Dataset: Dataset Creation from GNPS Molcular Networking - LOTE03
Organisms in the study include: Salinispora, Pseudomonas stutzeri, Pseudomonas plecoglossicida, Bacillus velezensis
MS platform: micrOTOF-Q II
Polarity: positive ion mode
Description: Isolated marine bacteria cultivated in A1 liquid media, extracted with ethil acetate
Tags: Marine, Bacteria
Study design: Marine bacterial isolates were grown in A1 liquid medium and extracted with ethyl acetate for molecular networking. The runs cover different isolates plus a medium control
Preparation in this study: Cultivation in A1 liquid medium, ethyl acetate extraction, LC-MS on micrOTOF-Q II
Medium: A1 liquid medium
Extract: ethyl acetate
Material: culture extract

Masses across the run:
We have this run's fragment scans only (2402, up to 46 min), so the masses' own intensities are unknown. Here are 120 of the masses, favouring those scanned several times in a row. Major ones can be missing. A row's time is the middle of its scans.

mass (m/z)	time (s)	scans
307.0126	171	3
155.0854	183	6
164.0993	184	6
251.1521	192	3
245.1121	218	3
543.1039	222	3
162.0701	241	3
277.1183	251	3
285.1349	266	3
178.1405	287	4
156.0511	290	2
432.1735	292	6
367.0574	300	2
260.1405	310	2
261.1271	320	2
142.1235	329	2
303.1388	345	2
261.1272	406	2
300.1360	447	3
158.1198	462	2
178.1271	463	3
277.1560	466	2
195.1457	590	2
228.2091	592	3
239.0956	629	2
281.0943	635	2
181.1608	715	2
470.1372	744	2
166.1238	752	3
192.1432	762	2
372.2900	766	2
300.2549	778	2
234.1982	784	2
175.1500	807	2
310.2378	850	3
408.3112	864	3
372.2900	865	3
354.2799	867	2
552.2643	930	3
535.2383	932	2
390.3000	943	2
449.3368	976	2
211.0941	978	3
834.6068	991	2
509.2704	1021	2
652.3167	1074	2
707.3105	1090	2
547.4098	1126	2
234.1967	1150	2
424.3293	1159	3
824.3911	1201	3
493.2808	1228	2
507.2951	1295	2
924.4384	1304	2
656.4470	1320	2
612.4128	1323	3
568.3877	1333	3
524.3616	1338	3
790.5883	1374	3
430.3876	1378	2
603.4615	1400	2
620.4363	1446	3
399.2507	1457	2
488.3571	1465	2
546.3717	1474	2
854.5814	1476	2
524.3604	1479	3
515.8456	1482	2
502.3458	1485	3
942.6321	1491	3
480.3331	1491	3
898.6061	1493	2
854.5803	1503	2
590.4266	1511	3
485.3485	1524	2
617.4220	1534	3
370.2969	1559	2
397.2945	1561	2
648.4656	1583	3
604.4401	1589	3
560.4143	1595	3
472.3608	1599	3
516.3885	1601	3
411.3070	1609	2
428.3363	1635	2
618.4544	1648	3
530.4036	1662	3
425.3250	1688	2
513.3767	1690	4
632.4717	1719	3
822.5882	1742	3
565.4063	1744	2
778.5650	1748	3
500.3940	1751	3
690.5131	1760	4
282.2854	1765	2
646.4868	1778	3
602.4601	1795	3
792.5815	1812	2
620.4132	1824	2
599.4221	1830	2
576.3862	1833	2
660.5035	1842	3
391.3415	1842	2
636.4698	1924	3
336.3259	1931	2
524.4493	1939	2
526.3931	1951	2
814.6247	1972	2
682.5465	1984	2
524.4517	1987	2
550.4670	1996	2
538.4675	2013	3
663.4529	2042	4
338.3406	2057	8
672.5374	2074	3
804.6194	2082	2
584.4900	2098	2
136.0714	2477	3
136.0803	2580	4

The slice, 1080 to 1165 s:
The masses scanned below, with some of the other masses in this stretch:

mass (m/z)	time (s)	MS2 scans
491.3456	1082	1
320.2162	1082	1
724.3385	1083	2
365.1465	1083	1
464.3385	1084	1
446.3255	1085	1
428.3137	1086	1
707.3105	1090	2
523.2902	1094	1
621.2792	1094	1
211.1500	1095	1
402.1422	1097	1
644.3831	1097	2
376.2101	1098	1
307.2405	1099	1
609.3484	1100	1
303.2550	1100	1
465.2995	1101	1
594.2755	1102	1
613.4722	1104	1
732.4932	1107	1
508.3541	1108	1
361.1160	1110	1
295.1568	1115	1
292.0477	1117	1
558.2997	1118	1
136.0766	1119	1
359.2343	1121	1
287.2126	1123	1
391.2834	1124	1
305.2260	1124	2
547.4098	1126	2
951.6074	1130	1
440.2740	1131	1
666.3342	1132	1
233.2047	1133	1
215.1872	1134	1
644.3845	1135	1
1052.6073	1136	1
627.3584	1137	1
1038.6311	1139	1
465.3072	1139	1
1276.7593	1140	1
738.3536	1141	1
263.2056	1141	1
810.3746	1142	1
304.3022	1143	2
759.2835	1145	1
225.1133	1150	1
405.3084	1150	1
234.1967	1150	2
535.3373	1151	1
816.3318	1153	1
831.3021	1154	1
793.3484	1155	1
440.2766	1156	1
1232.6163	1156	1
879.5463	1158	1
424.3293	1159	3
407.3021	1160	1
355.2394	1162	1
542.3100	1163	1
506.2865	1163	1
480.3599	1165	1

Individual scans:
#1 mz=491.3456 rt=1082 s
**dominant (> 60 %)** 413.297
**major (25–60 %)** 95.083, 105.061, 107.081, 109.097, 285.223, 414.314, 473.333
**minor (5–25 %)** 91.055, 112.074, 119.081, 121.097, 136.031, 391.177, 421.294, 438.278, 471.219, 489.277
Neutral losses: H2O to 473.333, C6H6 to 413.297. No confident formula. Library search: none.

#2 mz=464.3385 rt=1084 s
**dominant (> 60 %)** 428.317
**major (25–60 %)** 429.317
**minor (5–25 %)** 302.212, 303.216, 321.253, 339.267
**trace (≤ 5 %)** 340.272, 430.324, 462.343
Likely CC(CCC(=O)NCCC(=O)O)C1CCC2C3CCC4CC(O)CCC4(C)C3CC(O)C12C or a close isomer (C27H45NO5, [M+H]+). Confidence 0.72. Likely class: Steroids and steroid derivatives.
Peaks: m/z 428.317 C27H42NO3+ (2 H2O lost) | m/z 339.267 C24H35O+ | m/z 302.212 C19H28NO2+

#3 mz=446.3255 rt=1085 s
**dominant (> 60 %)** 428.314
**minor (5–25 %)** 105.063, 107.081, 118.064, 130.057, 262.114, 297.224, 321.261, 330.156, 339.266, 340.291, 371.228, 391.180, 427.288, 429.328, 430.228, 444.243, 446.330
Elutes with scan 2, and together they fit one molecule, C27H45NO5, as [M+H]+ there and [M+H-H2O]+ here. So this ion is probably C27H44NO4+.
Peaks: m/z 446.330 C27H44NO4+ (precursor) | m/z 428.314 C27H42NO3+ (H2O lost) | m/z 339.266 C24H35O+ | m/z 321.261 C24H33+ | m/z 297.224 C21H29O+

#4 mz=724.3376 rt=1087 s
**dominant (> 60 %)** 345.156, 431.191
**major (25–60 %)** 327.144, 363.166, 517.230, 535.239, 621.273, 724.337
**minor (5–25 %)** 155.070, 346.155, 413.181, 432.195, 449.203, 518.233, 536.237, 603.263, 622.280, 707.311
Neutral losses: NH3 to 707.311. Tentative formulas, best first: C32H54NO17+, score 0.38; C39H50NO12+, score 0.23. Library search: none.

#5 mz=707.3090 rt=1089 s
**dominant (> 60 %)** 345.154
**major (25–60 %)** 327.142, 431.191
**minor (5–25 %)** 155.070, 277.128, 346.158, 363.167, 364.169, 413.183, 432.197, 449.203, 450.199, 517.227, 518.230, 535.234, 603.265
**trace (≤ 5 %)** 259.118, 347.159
Tentative formulas, best first: C39H47O12+, score 0.17. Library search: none.

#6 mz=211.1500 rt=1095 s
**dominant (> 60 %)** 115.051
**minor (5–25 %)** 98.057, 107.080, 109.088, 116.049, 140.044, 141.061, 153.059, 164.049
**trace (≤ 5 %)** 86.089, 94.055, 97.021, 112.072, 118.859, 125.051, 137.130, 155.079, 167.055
No confident formula. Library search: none.

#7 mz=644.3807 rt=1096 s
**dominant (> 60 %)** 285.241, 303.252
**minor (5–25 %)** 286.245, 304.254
Best ion formula, uncertain: C29H58NO14+.
Peaks: m/z 303.252 C17H35O4+ | m/z 285.241 C17H33O3+

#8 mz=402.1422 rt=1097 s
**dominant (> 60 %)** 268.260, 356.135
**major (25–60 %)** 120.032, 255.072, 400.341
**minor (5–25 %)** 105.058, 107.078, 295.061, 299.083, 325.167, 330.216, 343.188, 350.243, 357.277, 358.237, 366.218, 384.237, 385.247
Neutral losses: CH2O2 to 356.135. No confident formula. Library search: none.

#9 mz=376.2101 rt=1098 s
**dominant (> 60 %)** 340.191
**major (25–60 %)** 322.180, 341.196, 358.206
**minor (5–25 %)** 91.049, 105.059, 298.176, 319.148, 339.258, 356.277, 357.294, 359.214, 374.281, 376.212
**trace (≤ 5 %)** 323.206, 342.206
Neutral losses: 3 H2O to 322.180. Tentative formulas, best first: C21H30NO5+, score 0.09. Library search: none.

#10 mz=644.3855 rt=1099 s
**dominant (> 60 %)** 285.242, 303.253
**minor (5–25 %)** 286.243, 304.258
Best ion formula, uncertain: C29H58NO14+.
Peaks: m/z 303.253 C17H35O4+ | m/z 285.242 C17H33O3+

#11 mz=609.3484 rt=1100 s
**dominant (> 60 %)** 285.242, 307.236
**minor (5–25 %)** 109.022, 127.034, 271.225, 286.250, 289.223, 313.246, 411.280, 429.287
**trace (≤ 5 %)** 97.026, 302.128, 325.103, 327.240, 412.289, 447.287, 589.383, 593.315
Neutral losses: C6H12O6 to 429.287, C12H20O10 to 285.242. No confident formula. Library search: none.

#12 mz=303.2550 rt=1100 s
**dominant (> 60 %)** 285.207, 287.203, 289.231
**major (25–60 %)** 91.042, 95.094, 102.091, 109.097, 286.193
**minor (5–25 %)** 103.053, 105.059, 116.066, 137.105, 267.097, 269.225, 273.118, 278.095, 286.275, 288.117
No confident formula. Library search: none.

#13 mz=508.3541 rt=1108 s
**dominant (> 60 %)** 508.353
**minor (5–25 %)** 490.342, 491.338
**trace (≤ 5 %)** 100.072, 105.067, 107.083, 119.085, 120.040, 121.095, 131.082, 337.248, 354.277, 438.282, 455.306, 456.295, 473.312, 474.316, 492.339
Neutral losses: H2O to 490.342, H2O + NH3 to 473.312. No confident formula. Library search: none.

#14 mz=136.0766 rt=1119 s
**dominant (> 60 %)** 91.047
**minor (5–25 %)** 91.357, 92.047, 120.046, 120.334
Best ion formula, uncertain: C8H10NO+. Some main peaks are unassigned, so the spectrum may be mixed.

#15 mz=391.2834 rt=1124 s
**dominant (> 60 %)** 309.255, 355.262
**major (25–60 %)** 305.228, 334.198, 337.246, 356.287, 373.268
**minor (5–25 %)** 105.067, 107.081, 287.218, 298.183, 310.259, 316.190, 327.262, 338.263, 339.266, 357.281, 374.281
Likely formula C24H38O4 ([M+H]+, ion C24H39O4+). Confidence 0.74. Likely class: Steroids and steroid derivatives.
Peaks: m/z 355.262 C24H35O2+ (2 H2O lost) | m/z 309.255 C23H33+ | m/z 305.228 C23H29+
Chance of each structure for C24H38O4 [M+H]+: 12-Ketolithocholic acid, CC(CCC(=O)O)C1CCC2C3CCC4CC(O)CCC4(C)C3CC(=O)C12C (0.11) | 3beta-Hydroxy-11-oxo-5beta-cholan-24-oic Acid, CC(CCC(=O)O)C1CCC2C3CCC4CC(O)CCC4(C)C3C(=O)CC12C (0.08) | other (0.81)

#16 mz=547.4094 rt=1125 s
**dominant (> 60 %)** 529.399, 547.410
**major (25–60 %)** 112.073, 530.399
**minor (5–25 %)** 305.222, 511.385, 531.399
Neutral losses: H2O to 529.399. Tentative formulas, best first: C27H55N4O7+, score 0.08. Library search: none.

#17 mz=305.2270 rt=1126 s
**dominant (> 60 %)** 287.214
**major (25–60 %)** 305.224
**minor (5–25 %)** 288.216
Neutral losses: H2O to 287.214. Tentative formulas, best first: C16H34O3P+, score 0.48; C15H33N2O2S+, score 0.44. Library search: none.

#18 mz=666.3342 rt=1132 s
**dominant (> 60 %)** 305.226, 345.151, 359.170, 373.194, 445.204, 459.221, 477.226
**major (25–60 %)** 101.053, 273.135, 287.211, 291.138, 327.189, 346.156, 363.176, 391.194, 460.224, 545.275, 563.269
Tentative formulas, best first: C30H52NO15+, score 0.26. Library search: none.

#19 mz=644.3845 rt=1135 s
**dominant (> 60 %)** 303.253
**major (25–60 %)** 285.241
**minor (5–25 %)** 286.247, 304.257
Best ion formula, uncertain: C29H58NO14+.
Peaks: m/z 303.253 C17H35O4+ | m/z 285.241 C17H33O3+

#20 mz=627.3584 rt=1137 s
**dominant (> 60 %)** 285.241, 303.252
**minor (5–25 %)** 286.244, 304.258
Ion formula C29H55O14+; adduct and structure open. Another ion of the same compound would help confirm this. Confidence 0.94.
Peaks: m/z 303.252 C17H35O4+ | m/z 285.241 C17H33O3+

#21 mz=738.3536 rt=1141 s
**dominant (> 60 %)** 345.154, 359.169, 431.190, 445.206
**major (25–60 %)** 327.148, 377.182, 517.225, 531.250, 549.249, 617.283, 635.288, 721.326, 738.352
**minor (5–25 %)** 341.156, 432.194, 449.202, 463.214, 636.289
Neutral losses: NH3 to 721.326. Tentative formulas, best first: C33H56NO17+, score 0.49; C40H52NO12+, score 0.25; C46H48N3O6+, score 0.09. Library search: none.

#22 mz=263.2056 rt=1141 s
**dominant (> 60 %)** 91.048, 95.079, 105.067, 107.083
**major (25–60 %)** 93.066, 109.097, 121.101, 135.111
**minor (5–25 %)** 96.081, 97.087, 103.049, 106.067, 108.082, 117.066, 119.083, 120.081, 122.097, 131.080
Low-mass fragments fit 131.080 C5H11N2O2+, 103.049 C3H7N2O2+. No confident formula. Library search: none.

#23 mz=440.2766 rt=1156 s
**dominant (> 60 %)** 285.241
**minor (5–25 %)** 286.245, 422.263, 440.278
Tentative formulas, best first: C20H43NO7P+, score 0.45. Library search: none.

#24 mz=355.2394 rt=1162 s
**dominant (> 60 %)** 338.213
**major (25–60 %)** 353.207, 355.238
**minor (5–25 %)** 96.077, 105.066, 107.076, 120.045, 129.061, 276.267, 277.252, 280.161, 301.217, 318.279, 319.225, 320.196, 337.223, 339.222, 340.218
Best ion formula, uncertain: C22H31N2O2+. Confidence 0.68.
Peaks: m/z 355.238 C22H31N2O2+ (precursor) | m/z 338.213 C22H28NO2+ (NH3 lost) | m/z 301.217 C20H29O2+ (C2H2N2 lost) | m/z 120.045 C7H6NO+ | m/z 105.066 C3H9N2O2+

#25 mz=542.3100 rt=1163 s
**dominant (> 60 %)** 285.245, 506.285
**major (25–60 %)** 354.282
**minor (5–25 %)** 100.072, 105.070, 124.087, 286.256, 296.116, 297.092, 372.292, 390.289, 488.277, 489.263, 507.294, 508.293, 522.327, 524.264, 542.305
Neutral losses: 2 H2O to 506.285, 3 H2O to 488.277. No confident formula. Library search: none.

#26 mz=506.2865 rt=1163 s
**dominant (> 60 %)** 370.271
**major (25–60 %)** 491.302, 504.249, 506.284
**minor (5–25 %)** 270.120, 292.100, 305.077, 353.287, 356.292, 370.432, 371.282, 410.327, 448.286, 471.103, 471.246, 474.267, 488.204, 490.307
Neutral losses: H2O + NH3 to 471.246. No confident formula. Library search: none.

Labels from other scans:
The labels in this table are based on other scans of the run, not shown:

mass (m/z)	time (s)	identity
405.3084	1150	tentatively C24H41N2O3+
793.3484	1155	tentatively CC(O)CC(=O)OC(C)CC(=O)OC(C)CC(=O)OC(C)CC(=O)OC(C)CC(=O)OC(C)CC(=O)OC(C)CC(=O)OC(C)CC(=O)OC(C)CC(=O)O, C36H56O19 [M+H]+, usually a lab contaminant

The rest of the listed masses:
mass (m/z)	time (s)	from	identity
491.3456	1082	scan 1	no label
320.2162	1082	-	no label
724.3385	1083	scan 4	no label
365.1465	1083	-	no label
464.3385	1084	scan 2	likely CC(CCC(=O)NCCC(=O)O)C1CCC2C3CCC4CC(O)CCC4(C)C3CC(O)C12C or an isomer, C27H45NO5 [M+H]+
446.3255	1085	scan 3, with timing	probably [M+H-H2O]+ of the molecule that gives 464.3385 (C27H45NO5)
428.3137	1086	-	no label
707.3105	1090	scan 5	no label
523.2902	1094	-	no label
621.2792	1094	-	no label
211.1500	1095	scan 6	no label
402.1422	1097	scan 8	no label
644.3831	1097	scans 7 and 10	tentatively C29H58NO14+
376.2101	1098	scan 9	no label
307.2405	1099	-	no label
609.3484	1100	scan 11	no label
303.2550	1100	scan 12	no label
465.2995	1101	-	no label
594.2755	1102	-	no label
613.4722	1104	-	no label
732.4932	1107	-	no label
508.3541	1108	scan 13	no label
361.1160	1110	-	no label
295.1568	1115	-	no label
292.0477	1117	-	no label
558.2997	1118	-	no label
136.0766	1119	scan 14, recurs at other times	tentatively C8H10NO+ (the spectrum may be mixed) (perhaps background, or a peak's tail)
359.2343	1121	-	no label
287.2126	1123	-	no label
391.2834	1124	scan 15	probably C24H38O4 [M+H]+
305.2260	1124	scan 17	no label
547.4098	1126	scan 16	no label
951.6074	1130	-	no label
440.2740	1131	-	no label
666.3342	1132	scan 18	no label
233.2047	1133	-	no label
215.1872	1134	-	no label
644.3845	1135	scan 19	tentatively C29H58NO14+
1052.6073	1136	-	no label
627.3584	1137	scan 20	probably C29H55O14+
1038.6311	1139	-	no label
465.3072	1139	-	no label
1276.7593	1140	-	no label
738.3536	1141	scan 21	no label
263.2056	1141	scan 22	no label
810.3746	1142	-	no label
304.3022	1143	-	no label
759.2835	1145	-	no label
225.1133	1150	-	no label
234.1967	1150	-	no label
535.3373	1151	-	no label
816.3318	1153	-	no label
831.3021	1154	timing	probably [M+K]+ of the molecule that gives 793.3484 (C36H56O19), usually a lab contaminant
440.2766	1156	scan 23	no label
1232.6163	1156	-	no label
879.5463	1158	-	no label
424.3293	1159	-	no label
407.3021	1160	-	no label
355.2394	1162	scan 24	tentatively C22H31N2O2+
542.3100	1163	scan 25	no label
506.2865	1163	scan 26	no label
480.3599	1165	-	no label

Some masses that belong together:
- At 1084 s, 2 masses probably come from one molecule, likely CC(CCC(=O)NCCC(=O)O)C1CCC2C3CCC4CC(O)CCC4(C)C3CC(O)C12C or an isomer (C27H45NO5): 464.3385 [M+H]+ and 446.3255 [M+H-H2O]+.
- At 1155 s, 2 masses probably come from one molecule, tentatively CC(O)CC(=O)OC(C)CC(=O)OC(C)CC(=O)OC(C)CC(=O)OC(C)CC(=O)OC(C)CC(=O)OC(C)CC(=O)OC(C)CC(=O)OC(C)CC(=O)O (C36H56O19), usually a lab contaminant: 793.3484 [M+H]+ and 831.3021 [M+K]+.